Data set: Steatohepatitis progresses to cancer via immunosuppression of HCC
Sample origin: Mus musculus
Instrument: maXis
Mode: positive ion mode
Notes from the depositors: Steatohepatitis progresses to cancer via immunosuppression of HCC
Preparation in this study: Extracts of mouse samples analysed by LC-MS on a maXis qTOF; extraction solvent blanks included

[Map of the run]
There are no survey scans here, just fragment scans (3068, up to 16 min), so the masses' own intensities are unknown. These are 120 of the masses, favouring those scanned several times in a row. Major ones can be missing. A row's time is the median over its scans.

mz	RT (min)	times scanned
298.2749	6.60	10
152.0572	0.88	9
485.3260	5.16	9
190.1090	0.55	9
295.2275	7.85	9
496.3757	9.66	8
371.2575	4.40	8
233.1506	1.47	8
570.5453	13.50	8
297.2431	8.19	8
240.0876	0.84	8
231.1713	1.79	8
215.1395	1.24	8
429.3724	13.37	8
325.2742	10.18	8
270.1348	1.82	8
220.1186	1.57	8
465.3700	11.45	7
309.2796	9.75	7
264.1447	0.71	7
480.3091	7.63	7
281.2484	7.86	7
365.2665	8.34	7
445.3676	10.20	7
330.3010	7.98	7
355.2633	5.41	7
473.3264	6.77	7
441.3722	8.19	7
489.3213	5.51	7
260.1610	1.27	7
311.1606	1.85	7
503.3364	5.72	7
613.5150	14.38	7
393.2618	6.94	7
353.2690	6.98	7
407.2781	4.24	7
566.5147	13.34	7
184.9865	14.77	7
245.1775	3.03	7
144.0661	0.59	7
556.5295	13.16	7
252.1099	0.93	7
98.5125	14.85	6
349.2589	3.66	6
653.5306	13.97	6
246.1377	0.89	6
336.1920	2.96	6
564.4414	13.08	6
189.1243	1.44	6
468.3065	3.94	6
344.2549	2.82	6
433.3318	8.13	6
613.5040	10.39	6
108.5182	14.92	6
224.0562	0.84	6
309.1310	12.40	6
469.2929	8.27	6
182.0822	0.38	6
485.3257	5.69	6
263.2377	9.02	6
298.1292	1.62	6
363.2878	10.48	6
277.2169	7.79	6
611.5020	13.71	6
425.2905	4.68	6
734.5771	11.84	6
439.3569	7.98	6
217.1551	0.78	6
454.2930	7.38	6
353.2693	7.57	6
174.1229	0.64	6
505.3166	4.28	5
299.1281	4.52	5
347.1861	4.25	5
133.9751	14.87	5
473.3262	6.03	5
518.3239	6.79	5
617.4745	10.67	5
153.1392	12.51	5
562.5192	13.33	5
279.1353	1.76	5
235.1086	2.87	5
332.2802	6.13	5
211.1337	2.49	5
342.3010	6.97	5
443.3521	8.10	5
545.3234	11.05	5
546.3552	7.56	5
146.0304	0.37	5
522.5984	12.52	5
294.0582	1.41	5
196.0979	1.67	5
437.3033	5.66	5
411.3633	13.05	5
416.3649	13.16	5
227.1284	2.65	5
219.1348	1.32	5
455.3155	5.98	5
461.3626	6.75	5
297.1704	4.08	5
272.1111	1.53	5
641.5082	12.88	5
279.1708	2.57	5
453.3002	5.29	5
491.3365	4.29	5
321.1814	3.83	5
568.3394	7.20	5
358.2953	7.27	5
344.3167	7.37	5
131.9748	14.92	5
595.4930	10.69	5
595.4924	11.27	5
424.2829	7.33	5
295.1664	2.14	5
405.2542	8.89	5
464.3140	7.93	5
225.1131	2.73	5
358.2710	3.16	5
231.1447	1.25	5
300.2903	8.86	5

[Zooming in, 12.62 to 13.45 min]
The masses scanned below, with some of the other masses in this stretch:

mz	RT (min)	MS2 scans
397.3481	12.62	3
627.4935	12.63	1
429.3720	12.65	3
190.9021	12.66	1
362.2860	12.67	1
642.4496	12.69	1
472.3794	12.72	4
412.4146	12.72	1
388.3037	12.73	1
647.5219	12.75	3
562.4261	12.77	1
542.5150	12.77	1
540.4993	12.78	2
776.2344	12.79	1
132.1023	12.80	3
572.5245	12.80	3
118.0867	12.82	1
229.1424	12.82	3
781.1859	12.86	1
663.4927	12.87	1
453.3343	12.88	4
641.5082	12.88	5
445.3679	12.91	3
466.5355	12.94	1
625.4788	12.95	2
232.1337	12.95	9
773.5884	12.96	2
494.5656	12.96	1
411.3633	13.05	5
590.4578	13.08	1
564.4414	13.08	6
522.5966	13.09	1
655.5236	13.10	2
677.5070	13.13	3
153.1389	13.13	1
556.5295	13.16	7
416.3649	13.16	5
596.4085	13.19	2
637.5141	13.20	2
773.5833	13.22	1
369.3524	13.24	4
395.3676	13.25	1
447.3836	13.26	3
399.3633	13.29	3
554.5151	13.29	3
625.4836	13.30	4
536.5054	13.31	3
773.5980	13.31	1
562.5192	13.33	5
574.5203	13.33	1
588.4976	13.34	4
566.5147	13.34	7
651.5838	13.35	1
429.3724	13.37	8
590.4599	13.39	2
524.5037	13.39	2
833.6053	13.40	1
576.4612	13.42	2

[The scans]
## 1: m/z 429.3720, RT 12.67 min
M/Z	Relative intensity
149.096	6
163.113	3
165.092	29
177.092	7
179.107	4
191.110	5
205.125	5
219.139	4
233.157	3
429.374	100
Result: Ion formula C29H49O2+; adduct and structure open. Estimated probability 0.98.
Peak formulas, by exact mass: 429.374: C29H49O2+ precursor; 219.139: C14H19O2+; 179.107: C11H15O2+; 177.092: C11H13O2+; 165.092: C10H13O2+; 163.113: C11H15O+; 149.096: C10H13O+
Structure candidates for C29H48O2 [M+H]+, most likely first: Cc1c(C)c2c(c(C)c1O)CCC(C)(C=CCC(C)CCCC(C)CCCC(C)C)O2: 26%; not listed: 74%

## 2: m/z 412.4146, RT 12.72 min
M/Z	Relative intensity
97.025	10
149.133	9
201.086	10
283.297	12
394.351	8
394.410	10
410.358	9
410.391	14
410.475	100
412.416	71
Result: Ion formula probably C26H54NO2+. This scan alone may not settle the call.

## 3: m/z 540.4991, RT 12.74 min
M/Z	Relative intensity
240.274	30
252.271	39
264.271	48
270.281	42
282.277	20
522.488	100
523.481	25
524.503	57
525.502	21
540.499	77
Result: Ion formula C33H66NO4+; adduct and structure open. Estimated probability 0.99.
Peak formulas, by exact mass: 540.499: C33H66NO4+ precursor; 522.488: C33H64NO3+ (loss of H2O); 282.277: C18H36NO+; 270.281: C17H36NO+; 264.271: C18H34N+; 252.271: C17H34N+

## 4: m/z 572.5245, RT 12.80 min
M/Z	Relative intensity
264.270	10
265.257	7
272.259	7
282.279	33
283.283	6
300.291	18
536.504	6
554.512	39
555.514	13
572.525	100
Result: C34H70NO5+; most likely C34H69NO5 as [M+H]+. No structure assigned. Estimated probability 0.96.
Peak formulas, by exact mass: 572.525: C34H70NO5+ precursor; 554.512: C34H68NO4+ (loss of H2O); 536.504: C34H66NO3+ (loss of 2 H2O); 300.291: C18H38NO2+; 282.279: C18H36NO+; 272.259: C16H34NO2+; 264.270: C18H34N+

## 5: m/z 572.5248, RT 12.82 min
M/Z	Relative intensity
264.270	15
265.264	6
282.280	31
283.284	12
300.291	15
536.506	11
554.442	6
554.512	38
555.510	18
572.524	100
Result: C34H70NO5+; most likely C34H69NO5 as [M+H]+. No structure assigned. Estimated probability 0.90.
Peak formulas, by exact mass: 572.524: C34H70NO5+ precursor; 554.512: C34H68NO4+ (loss of H2O); 536.506: C34H66NO3+ (loss of 2 H2O); 300.291: C18H38NO2+; 282.280: C18H36NO+; 264.270: C18H34N+

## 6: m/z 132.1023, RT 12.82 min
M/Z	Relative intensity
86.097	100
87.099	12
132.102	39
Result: C6H14NO2+; most likely C6H13NO2 as [M+H]+. No structure assigned. Estimated probability 0.99.
Peak formulas, by exact mass: 132.102: C6H14NO2+ precursor; 86.097: C5H12N+ (loss of CH2O2)
Structure candidates for C6H13NO2 [M+H]+, most likely first: Leucine, CC(C)CC(N)C(=O)O: 28%; Isoleucine, CCC(C)C(N)C(=O)O: 8%; not listed: 64%

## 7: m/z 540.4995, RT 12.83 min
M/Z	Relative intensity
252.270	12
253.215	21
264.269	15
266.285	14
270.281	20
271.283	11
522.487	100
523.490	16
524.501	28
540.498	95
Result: Ion formula C33H66NO4+; adduct and structure open. Estimated probability 0.97. Likely class: Sphingolipids.
Peak formulas, by exact mass: 540.498: C33H66NO4+ precursor; 522.487: C33H64NO3+ (loss of H2O); 270.281: C17H36NO+; 266.285: C18H36N+; 264.269: C18H34N+; 253.215: C16H29O2+; 252.270: C17H34N+

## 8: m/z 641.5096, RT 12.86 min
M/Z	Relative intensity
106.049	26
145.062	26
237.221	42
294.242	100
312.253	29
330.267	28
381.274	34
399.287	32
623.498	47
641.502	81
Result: Losses from the precursor: H2O to 623.498. Ranked ion formulas (unconfirmed): C36H69N2O7+ 0.63. The first would be C36H68N2O7 as [M+H]+. If C36H69N2O7+: fragments: 623.498 C36H67N2O6+, 399.287 C21H39N2O5+, 381.274 C21H37N2O4+, 312.253 C18H34NO3+, 294.242 C18H32NO2+, 237.221 C16H29O+, 145.062 C5H9N2O3+, 106.049 C3H8NO3+.

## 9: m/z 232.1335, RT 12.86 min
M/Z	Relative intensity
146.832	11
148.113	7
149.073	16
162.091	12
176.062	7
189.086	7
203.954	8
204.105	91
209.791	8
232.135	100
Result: Ion formula probably C14H18NO2+.

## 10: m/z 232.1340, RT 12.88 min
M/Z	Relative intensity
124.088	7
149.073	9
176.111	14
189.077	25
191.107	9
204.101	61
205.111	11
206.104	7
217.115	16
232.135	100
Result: C14H18NO2+; most likely C14H17NO2 as [M+H]+. No structure assigned. Estimated probability 0.81.
Peak formulas, by exact mass: 232.135: C14H18NO2+ precursor; 204.101: C12H14NO2+ (loss of C2H4); 191.107: C12H15O2+ (loss of C2H3N)

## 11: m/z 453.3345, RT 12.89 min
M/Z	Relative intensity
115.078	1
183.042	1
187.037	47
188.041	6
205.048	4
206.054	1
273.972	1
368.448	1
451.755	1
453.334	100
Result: Ion formula probably C30H45O3+. This scan alone may not settle the call.

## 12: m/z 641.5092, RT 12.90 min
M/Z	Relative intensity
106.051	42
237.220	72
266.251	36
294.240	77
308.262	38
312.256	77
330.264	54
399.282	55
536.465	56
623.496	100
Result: C36H69N2O7+; most likely C36H68N2O7 as [M+H]+. No structure assigned. Estimated probability 0.71.
Peak formulas, by exact mass: 623.496: C36H67N2O6+ (loss of H2O); 536.465: C33H62NO4+; 330.264: C18H36NO4+; 312.256: C18H34NO3+; 308.262: C19H34NO2+; 237.220: C16H29O+; 106.051: C3H8NO3+
Structure candidates for C36H68N2O7 [M+H]+, most likely first: CC(C)CCCCCCCCCCCC(=O)OC(CCCCCCCCCCC(C)C)CC(=O)NCC(=O)NC(CO)C(=O)O: 37%; Topostin D (D640), CCCCCCCCCCCCCC(CC(=O)NCC(=O)NC(CO)C(=O)O)OC(=O)CCCCCCCCCCCC(C)C: 18%; NAGlySer 15:0/16:0, CCCCCCCCCCCCCCC(=O)OC(CCCCCCCC)CCCCCCC(=O)NCC(=O)NC(CO)C(=O)O: 10%; not listed: 35%

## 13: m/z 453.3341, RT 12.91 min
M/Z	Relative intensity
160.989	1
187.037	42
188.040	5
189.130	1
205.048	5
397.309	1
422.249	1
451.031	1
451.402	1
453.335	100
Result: Ion formula probably C30H45O3+. This scan alone may not settle the call.

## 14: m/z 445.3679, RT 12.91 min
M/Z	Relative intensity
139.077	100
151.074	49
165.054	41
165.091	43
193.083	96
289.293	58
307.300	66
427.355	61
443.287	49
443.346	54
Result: Ranked ion formulas (unconfirmed): C24H49N2O5+ 0.14.

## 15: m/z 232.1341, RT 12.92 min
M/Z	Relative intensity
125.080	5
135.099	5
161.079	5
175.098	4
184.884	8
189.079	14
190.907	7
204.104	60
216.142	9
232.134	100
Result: Ion formula C14H18NO2+; adduct and structure open. This scan alone may not settle the call.

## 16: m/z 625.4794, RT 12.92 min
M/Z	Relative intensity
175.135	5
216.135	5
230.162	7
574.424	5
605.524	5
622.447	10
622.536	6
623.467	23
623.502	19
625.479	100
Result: Ion formula C38H66NaO5+; adduct and structure open. This ion alone may not settle the call.

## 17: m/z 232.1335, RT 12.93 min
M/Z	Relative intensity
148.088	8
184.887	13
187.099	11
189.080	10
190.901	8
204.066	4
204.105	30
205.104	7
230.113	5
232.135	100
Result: Ion formula probably C14H18NO2+.

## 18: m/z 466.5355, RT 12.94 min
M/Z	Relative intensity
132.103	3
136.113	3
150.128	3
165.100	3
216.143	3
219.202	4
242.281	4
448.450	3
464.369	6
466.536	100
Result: Fragments with one fitting formula: 136.113 C9H14N+, 132.103 C6H14NO2+.

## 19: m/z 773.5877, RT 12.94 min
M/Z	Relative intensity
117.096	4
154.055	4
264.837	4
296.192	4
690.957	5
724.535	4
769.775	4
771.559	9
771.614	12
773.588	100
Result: Unassigned.

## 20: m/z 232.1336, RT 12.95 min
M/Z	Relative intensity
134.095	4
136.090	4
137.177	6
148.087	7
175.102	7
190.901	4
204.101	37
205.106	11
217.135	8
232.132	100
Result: C14H18NO2+; most likely C14H17NO2 as [M+H]+. No structure assigned. Estimated probability 0.81.
Peak formulas, by exact mass: 232.132: C14H18NO2+ precursor; 204.101: C12H14NO2+ (loss of C2H4)

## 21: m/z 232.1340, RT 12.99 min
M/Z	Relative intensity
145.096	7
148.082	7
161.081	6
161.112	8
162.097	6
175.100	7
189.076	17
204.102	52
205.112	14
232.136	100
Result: C14H18NO2+; most likely C14H17NO2 as [M+H]+. No structure assigned. Estimated probability 0.81.
Peak formulas, by exact mass: 232.136: C14H18NO2+ precursor; 204.102: C12H14NO2+ (loss of C2H4)

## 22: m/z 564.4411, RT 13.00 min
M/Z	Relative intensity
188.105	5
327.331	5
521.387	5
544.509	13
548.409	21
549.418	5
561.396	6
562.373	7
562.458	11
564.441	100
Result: Unknown.

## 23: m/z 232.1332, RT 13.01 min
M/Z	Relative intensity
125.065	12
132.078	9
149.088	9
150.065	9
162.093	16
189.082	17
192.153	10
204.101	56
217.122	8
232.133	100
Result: C14H18NO2+; most likely C14H17NO2 as [M+H]+. No structure assigned.

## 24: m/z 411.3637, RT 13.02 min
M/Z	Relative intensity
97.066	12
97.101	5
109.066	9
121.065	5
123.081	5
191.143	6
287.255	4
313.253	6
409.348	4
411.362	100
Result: Ion formula probably C29H47O+. This scan alone may not settle the call.

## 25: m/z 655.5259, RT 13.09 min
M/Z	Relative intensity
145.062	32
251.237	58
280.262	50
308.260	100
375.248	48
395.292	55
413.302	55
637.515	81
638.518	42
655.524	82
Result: C37H71N2O7+; most likely C37H70N2O7 as [M+H]+. No structure assigned. Estimated probability 1.00.
Peak formulas, by exact mass: 655.524: C37H71N2O7+ precursor; 637.515: C37H69N2O6+ (loss of H2O); 413.302: C22H41N2O5+; 395.292: C22H39N2O4+; 375.248: C18H35N2O6+; 308.260: C19H34NO2+; 251.237: C17H31O+; 145.062: C5H9N2O3+
Structure candidates for C37H70N2O7 [M+H]+, most likely first: CC(C)CCCCCCCCCCCC(=O)OC(CCCCCCCCCCCC(C)C)CC(=O)NCC(=O)NC(CO)C(=O)O: 43%; NAGlySer 15:0/17:0, CCCCCCCCCCCCCCC(=O)OC(CCCCCCCC)CCCCCCCC(=O)NCC(=O)NC(CO)C(=O)O: 9%; CCCC(C)CCCCCCCCCC(CC(=O)NCC(=O)NC(CO)C(=O)O)OC(=O)CCCCCCCCCCCC(C)C: 4%; not listed: 44%

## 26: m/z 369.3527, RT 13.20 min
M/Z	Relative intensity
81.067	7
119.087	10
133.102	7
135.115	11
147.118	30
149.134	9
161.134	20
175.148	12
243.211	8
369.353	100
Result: Ion formula C27H45+; adduct and structure open. Estimated probability 1.00.
Peak formulas, by exact mass: 369.353: C27H45+ precursor; 243.211: C18H27+; 175.148: C13H19+; 161.134: C12H17+; 149.134: C11H17+; 147.118: C11H15+; 133.102: C10H13+; 119.087: C9H11+

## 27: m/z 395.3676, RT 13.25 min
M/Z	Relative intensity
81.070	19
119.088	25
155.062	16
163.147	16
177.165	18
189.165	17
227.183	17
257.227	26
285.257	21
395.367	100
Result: Ion formula probably C29H47+.

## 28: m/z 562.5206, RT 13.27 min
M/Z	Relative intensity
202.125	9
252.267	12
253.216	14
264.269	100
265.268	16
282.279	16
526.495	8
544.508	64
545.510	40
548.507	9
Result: Lipid: Cer 18:1;O2/18:2 (C36H67NO3, [M+H]+).
Peak formulas, by exact mass: 548.507: C35H66NO3+ (loss of CH2); 544.508: C36H66NO2+ (loss of H2O); 526.495: C36H64NO+ (loss of 2 H2O); 282.279: C18H36NO+; 264.269: C18H34N+; 253.216: C16H29O2+; 252.267: C17H34N+; 202.125: C13H16NO+

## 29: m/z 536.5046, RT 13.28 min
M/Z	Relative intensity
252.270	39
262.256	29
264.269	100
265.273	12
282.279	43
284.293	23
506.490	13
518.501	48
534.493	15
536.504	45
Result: [M+H]+ of Cer 18:1;O2/16:1, C34H65NO3 (rule-based lipid annotation).
Peak formulas, by exact mass: 536.504: C34H66NO3+ precursor; 282.279: C18H36NO+; 264.269: C18H34N+; 252.270: C17H34N+

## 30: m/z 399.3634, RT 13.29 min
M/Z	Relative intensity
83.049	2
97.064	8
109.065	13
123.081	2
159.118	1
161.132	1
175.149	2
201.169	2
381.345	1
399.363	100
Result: C28H47O+; most likely C28H46O as [M+H]+. No structure assigned. Estimated probability 0.98.
Peak formulas, by exact mass: 399.363: C28H47O+ precursor; 175.149: C13H19+; 161.132: C12H17+; 159.118: C12H15+; 123.081: C8H11O+; 109.065: C7H9O+; 97.064: C6H9O+; 83.049: C5H7O+
Structure candidates for C28H46O [M+H]+, most likely first: campest-4-en-3-one, CC(C)C(C)CCC(C)C1CCC2C3CCC4=CC(=O)CCC4(C)C3CCC12C: 19%; CCC(C)CCCC(C)C1CCC2C3CCC4=CC(=O)CCC4(C)C3CCC12C: 14%; CC(C)CCCC(C)C1CCC2C3C(C)CC4=CC(=O)CCC4(C)C3CCC12C: 9%; CC(C)CCCC(C)C1CCC2(C)C3CCC4=CC(=O)CCC4(C)C3CCC12C: 4%; CCC(CCCC1CCC2C3CCC4=CC(=O)CCC4(C)C3CCC12C)C(C)C: 4%; not listed: 50%

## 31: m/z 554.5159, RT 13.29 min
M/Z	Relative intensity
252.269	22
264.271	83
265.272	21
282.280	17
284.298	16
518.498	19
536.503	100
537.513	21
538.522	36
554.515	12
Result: C34H68NO4+; most likely C34H67NO4 as [M+H]+. No structure assigned. Estimated probability 0.97.
Peak formulas, by exact mass: 554.515: C34H68NO4+ precursor; 536.503: C34H66NO3+ (loss of H2O); 518.498: C34H64NO2+ (loss of 2 H2O); 284.298: C18H38NO+; 282.280: C18H36NO+; 264.271: C18H34N+; 252.269: C17H34N+

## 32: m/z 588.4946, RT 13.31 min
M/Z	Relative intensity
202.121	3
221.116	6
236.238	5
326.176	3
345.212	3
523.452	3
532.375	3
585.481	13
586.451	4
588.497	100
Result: Ion formula C35H67NNaO4+; adduct and structure open. This ion alone may not settle the call.

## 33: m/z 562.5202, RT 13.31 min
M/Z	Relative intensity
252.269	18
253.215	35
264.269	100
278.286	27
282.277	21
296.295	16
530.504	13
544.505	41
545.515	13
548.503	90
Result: ceramide; Cer 18:1;O2/18:2; C36H67NO3; [M+H]+.
Peak formulas, by exact mass: 548.503: C35H66NO3+ (loss of CH2); 296.295: C19H38NO+; 278.286: C19H36N+; 264.269: C18H34N+; 253.215: C16H29O2+; 252.269: C17H34N+

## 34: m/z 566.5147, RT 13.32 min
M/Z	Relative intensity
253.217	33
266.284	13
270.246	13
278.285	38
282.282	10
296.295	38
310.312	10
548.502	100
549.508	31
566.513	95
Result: Tentatively the lipid Cer 35:2;O3 (C35H67NO4, [M+H]+). Estimated probability 0.91.
Peak formulas, by exact mass: 566.513: C35H68NO4+ precursor; 548.502: C35H66NO3+ (loss of H2O); 310.312: C20H40NO+; 296.295: C19H38NO+; 282.282: C18H36NO+; 278.285: C19H36N+; 266.284: C18H36N+; 253.217: C16H29O2+

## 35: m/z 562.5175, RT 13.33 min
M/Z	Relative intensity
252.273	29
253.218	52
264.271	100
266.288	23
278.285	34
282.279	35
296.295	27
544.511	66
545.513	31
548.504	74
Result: [M+H]+ of Cer 36:3;O2, C36H67NO3 (rule-based lipid annotation).
Peak formulas, by exact mass: 548.504: C35H66NO3+ (loss of CH2); 544.511: C36H66NO2+ (loss of H2O); 296.295: C19H38NO+; 282.279: C18H36NO+; 278.285: C19H36N+; 264.271: C18H34N+; 253.218: C16H29O2+

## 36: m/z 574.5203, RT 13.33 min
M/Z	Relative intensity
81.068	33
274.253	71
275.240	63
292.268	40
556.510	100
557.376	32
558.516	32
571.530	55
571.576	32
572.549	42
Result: Ion formula C37H68NO3+; adduct and structure open. Much of the strong signal is not assigned to this ion.

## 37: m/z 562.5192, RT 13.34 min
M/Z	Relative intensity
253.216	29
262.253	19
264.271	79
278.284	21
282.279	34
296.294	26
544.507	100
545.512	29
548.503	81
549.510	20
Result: Level 3: Cer 18:1;O2/18:2 | C36H67NO3 | [M+H]+.
Peak formulas, by exact mass: 548.503: C35H66NO3+ (loss of CH2); 544.507: C36H66NO2+ (loss of H2O); 296.294: C19H38NO+; 282.279: C18H36NO+; 278.284: C19H36N+; 264.271: C18H34N+; 262.253: C18H32N+; 253.216: C16H29O2+

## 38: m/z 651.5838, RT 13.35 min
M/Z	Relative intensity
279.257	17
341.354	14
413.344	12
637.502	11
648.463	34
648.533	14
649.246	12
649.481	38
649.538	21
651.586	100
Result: Unassigned.

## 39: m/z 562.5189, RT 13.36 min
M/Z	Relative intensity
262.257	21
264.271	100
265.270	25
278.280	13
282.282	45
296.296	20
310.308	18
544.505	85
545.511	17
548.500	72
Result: [M+H]+ of Cer 18:1;O2/18:2, C36H67NO3 (rule-based lipid annotation).
Peak formulas, by exact mass: 296.296: C19H38NO+; 282.282: C18H36NO+; 264.271: C18H34N+

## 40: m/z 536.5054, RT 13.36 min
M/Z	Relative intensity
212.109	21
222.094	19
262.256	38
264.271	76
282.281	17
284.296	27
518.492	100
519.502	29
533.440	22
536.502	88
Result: Appears at about the same time as scan 31, and together they fit one molecule, C34H67NO4, as [M+H]+ there and [M+H-H2O]+ here. From this scan alone: Fragments are those of a ceramide. Mass fits Cer 34:2;O2, C34H65NO3, as [M+H]+. Only the total of carbons and double bonds is known.
Peak formulas, by exact mass: 536.502: C34H66NO3+ precursor; 518.492: C34H64NO2+ (loss of H2O); 284.296: C18H38NO+; 282.281: C18H36NO+; 264.271: C18H34N+

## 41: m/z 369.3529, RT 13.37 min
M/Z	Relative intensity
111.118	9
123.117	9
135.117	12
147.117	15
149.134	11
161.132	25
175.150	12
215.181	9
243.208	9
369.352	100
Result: Ion formula C27H45+; adduct and structure open. Estimated probability 1.00. Likely class: Steroids and steroid derivatives.
Peak formulas, by exact mass: 369.352: C27H45+ precursor; 215.181: C16H23+; 175.150: C13H19+; 161.132: C12H17+; 149.134: C11H17+; 147.117: C11H15+; 135.117: C10H15+; 123.117: C9H15+; 111.118: C8H15+

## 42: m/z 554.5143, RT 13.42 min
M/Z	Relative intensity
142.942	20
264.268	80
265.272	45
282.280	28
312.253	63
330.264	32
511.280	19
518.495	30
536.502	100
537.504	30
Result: C34H68NO4+; most likely C34H67NO4 as [M+H]+. No structure assigned. Estimated probability 0.94. Likely class: Sphingolipids.
Peak formulas, by exact mass: 536.502: C34H66NO3+ (loss of H2O); 518.495: C34H64NO2+ (loss of 2 H2O); 330.264: C18H36NO4+; 312.253: C18H34NO3+; 282.280: C18H36NO+; 264.268: C18H34N+

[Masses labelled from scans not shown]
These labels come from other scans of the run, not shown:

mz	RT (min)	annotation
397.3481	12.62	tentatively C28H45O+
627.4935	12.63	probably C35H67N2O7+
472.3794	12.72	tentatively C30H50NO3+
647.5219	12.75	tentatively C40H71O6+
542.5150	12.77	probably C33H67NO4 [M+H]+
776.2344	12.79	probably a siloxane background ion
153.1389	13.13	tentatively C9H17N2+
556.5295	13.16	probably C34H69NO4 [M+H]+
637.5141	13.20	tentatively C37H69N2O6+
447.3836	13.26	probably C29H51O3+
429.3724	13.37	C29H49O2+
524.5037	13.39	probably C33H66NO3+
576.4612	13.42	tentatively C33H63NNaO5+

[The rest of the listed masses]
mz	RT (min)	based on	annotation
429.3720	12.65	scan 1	C29H49O2+
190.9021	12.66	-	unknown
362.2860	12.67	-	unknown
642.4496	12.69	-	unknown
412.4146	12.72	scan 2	tentatively C26H54NO2+
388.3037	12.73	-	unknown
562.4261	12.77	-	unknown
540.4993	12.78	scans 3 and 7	C33H66NO4+
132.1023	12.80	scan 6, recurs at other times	probably C6H13NO2 [M+H]+ (perhaps background, or a peak's tail)
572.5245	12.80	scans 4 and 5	probably C34H69NO5 [M+H]+
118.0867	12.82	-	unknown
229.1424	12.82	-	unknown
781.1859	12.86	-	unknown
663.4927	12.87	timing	probably [M+Na]+ of the molecule that gives 641.5082 (C36H68N2O7)
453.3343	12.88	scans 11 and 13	tentatively C30H45O3+
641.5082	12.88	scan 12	probably C36H68N2O7 [M+H]+
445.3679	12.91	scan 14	unknown
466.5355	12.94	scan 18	unknown
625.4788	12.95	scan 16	probably C38H66NaO5+
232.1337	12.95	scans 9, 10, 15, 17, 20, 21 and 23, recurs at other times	probably C14H17NO2 [M+H]+ (perhaps background, or a peak's tail)
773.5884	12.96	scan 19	unknown
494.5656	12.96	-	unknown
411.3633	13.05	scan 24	tentatively C29H47O+
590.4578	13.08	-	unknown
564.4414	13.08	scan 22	unknown
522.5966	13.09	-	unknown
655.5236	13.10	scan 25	probably C37H70N2O7 [M+H]+
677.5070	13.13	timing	probably [M+Na]+ of the molecule that gives 655.5236 (C37H70N2O7)
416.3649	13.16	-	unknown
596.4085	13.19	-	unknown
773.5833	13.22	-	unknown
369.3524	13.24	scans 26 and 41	C27H45+
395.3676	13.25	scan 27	tentatively C29H47+
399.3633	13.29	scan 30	probably C28H46O [M+H]+
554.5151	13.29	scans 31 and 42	probably C34H67NO4 [M+H]+
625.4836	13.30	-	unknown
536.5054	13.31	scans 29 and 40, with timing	Cer 18:1;O2/16:1, C34H65NO3 [M+H]+, though it may just be [M+H-H2O]+ of the molecule that gives 554.5151 (C34H67NO4)
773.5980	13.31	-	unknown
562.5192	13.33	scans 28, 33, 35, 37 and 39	Cer 18:1;O2/18:2, C36H67NO3 [M+H]+
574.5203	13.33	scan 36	probably C37H68NO3+ (the spectrum may be mixed)
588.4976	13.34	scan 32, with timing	probably [M+Na]+ of the molecule that gives 566.5147 (tentatively Cer 35:2;O3)
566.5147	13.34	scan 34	tentatively Cer 35:2;O3, C35H67NO4 [M+H]+
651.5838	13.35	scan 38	unknown
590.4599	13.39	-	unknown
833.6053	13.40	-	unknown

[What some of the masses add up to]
- At 12.88 min, 2 masses probably come from one molecule, C36H68N2O7: 641.5082 [M+H]+ and 663.4927 [M+Na]+.
- At 13.10 min, 2 masses probably come from one molecule, C37H70N2O7: 655.5236 [M+H]+ and 677.5070 [M+Na]+.
- At 13.34 min, 2 masses probably come from one molecule, tentatively Cer 35:2;O3 (C35H67NO4): 566.5147 [M+H]+ and 588.4976 [M+Na]+.